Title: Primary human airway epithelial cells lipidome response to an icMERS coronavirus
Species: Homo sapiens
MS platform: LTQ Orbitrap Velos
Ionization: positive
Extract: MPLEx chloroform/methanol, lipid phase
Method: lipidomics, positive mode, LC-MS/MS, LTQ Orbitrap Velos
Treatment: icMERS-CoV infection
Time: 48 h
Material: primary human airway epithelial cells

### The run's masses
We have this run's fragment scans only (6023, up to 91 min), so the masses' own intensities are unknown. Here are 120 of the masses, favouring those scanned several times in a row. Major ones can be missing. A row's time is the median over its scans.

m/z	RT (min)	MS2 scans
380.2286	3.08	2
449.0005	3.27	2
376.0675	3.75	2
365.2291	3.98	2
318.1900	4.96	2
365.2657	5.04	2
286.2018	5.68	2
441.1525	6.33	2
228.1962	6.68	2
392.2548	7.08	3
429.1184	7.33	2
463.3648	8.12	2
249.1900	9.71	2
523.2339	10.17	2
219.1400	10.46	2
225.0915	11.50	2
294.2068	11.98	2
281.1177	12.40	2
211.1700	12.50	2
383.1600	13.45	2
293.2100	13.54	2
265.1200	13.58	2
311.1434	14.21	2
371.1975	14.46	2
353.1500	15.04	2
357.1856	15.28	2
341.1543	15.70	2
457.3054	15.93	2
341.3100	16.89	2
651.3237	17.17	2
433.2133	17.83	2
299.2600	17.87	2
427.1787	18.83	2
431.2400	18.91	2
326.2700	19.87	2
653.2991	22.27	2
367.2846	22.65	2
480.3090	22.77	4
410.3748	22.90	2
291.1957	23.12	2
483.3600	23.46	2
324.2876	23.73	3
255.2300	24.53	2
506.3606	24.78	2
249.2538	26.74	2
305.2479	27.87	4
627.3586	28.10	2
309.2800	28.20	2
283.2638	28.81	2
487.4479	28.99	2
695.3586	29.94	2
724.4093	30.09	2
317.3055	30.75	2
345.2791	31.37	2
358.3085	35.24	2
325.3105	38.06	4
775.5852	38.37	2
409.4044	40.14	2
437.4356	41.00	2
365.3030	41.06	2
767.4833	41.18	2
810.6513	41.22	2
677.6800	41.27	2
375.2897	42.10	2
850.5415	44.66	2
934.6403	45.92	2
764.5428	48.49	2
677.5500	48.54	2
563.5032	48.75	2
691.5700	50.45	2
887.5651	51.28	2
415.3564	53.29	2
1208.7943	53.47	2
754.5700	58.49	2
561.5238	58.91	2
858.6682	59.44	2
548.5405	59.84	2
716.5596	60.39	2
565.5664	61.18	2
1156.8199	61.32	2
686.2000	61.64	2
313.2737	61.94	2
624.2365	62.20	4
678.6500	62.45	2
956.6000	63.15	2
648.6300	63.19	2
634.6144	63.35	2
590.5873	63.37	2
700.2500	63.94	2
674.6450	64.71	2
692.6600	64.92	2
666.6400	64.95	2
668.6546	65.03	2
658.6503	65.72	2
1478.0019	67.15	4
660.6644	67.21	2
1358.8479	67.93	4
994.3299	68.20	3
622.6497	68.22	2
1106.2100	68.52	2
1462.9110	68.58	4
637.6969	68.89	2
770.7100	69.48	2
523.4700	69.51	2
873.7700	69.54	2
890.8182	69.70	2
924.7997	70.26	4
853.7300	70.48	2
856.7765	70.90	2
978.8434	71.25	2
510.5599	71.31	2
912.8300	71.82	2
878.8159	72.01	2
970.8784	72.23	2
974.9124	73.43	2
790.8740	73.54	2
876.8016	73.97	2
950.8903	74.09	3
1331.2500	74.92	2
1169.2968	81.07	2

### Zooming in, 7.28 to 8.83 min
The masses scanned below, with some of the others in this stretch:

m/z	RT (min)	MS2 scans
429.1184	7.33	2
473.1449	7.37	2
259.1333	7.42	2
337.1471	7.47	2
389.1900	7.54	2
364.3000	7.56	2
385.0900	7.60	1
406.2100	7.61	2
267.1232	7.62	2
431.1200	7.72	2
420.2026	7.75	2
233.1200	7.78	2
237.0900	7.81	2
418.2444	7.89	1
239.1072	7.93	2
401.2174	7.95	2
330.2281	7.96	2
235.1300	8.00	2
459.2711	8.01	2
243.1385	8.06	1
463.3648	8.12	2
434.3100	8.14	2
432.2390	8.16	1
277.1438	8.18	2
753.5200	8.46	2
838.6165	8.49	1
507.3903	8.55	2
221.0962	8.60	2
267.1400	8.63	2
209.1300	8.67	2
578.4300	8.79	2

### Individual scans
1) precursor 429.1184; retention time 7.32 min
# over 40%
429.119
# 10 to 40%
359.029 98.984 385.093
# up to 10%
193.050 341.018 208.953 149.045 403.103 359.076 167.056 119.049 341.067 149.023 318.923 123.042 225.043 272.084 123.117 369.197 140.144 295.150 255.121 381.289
Likely formula C22H20O9 ([M+H]+, ion C22H21O9+).

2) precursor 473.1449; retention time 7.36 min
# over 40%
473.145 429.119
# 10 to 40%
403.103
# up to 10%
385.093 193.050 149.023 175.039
[M+H]+ of C24H24O10; a weak lead is O=C1OCCOCCOC(=O)c2cccc(c2)C(=O)OCCOCCOC(=O)c2cccc1c2 or something close to it. (p = 0.52).
Peak formulas, by exact mass: 193.050 = C10H9O4+ | 385.093 = C20H17O8+ loss of C4H8O2 | 403.103 = C20H19O9+ loss of C4H6O | 429.119 = C22H21O9+ loss of C2H4O | 473.145 = C24H25O10+ (precursor)

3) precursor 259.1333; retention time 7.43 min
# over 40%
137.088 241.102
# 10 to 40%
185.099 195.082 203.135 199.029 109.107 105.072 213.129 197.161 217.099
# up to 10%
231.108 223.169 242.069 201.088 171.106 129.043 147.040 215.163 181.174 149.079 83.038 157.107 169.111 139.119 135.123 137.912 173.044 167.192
Ion formula C16H19O3+; adduct and structure open. This scan alone may not settle the call. Much of the strong signal is not assigned to this ion.

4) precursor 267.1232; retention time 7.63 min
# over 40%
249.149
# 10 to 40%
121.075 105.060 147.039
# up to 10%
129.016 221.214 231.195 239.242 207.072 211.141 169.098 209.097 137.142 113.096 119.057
Best ion formula, uncertain: C14H19O5+. This scan alone may not settle the call. Much of the strong signal is not assigned to this ion.

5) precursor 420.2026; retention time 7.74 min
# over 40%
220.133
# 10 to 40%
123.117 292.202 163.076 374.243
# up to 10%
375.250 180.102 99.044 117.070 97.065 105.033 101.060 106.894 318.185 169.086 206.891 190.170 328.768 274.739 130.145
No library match. Tentative formulas, best first: C22H30NO7+, score 0.58. Assuming C22H30NO7+: assigned ions: 220.133 C13H18NO2+, 180.102 C10H14NO2+, 169.086 C9H13O3+, 163.076 C10H11O2+, 123.117 C9H15+, 117.070 C9H9+, 105.033 C7H5O+, 101.060 C5H9O2+, 99.044 C5H7O2+, 97.065 C6H9O+.

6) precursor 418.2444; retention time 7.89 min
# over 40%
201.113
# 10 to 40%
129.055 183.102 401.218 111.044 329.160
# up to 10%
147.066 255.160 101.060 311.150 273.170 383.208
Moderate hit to (AA-BD)2 cylic, O=C1CCCCC(=O)OCCCCOC(=O)CCCCC(=O)OCCCCO1; C20H32O8 as [M+NH4]+. The formula is firmer than the structure.
Peak formulas, by exact mass: 101.060 = C5H9O2+ | 111.044 = C6H7O2+ | 129.055 = C6H9O3+ | 147.066 = C6H11O4+ | 183.102 = C10H15O3+ | 201.113 = C10H17O4+ | 255.160 = C14H23O4+ | 401.218 = C20H33O8+ loss of NH3

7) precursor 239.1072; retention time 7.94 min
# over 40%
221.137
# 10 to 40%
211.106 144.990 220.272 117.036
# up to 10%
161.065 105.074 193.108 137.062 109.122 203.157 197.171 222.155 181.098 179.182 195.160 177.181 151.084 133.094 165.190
Ion formula C16H15O2+; adduct and structure open. This scan alone may not settle the call. Much of the strong signal is not assigned to this ion.

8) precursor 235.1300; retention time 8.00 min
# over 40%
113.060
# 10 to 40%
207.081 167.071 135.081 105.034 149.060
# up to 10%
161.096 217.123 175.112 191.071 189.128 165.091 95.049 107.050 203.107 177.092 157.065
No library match. Tentative formulas, best first: C9H19N2O5+, score 0.13. By mass alone: 113.060 C6H9O2+.

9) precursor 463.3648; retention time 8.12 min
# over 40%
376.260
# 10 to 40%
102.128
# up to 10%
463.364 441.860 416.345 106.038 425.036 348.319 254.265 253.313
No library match. Tentative formulas, best first: C26H47N4O3+, score 0.21. By mass alone: 102.128 C6H16N+.

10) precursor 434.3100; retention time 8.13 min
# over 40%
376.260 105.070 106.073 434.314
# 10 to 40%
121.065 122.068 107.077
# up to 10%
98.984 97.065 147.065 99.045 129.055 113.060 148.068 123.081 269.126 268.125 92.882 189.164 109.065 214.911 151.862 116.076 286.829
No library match. No confident formula. By mass alone: 105.070 C8H9+, 99.045 C5H7O2+.

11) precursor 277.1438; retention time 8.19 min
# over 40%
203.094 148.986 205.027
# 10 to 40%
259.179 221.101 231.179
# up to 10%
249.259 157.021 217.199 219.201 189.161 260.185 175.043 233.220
Ion formula C16H21O4+; adduct and structure open. This scan alone may not settle the call. Much of the strong signal is not assigned to this ion.

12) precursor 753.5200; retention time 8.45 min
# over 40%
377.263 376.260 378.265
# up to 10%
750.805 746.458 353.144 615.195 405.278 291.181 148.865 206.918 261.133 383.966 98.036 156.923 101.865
The ion at 377.263 would be the monomer if this is a proton-bound dimer. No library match. Tentative formulas, best first: C41H74N2O8P+, score 0.10.

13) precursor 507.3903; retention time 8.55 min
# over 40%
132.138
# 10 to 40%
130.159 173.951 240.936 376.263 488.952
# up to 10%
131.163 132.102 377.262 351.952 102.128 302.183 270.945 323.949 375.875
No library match. No confident formula. By mass alone: 132.138 C7H18NO+, 132.102 C6H14NO2+, 130.159 C8H20N+, 102.128 C6H16N+.

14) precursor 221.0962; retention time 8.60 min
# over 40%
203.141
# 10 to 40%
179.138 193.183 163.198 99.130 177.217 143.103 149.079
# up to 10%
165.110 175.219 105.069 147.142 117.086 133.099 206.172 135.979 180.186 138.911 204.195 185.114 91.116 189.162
Ion formula C16H13O+; adduct and structure open. This scan alone may not settle the call. Much of the strong signal is not assigned to this ion.

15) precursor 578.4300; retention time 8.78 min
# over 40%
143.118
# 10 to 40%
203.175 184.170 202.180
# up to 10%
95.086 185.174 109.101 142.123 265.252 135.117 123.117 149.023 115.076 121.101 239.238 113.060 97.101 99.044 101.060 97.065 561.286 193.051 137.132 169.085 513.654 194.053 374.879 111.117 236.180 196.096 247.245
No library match. No confident formula. By mass alone: 109.101 C8H13+, 95.086 C7H11+.

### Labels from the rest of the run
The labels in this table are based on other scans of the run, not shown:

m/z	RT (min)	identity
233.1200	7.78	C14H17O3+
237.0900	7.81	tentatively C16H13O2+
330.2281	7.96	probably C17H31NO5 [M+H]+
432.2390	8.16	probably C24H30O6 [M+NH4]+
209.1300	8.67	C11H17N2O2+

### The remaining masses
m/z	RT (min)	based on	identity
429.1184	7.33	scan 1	probably C22H20O9 [M+H]+
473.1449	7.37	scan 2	tentatively O=C1OCCOCCOC(=O)c2cccc(c2)C(=O)OCCOCCOC(=O)c2cccc1c2 or an isomer, C24H24O10 [M+H]+, usually a lab contaminant
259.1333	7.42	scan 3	probably C16H19O3+ (the spectrum may be mixed)
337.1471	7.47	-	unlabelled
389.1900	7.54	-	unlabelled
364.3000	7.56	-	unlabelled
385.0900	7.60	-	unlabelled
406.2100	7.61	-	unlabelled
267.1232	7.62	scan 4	tentatively C14H19O5+ (the spectrum may be mixed)
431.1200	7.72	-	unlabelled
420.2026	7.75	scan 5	unlabelled
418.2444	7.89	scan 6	tentatively (AA-BD)2 cylic or an isomer, C20H32O8 [M+NH4]+, usually a lab contaminant
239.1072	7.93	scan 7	probably C16H15O2+ (the spectrum may be mixed)
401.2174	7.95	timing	probably [M+H]+ of the molecule that gives 418.2444 (tentatively (AA-BD)2 cylic or an isomer), usually a lab contaminant
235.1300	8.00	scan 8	unlabelled
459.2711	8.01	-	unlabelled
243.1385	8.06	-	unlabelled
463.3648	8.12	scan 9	unlabelled
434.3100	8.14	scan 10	unlabelled
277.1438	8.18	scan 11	probably C16H21O4+ (the spectrum may be mixed)
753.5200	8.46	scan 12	unlabelled
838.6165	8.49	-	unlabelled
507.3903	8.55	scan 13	unlabelled
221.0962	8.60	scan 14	probably C16H13O+ (the spectrum may be mixed)
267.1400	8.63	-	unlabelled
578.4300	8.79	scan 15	unlabelled

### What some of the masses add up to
- At 7.89 min, 2 masses probably come from one molecule, tentatively (AA-BD)2 cylic or an isomer (C20H32O8), usually a lab contaminant: 418.2444 [M+NH4]+ and 401.2174 [M+H]+.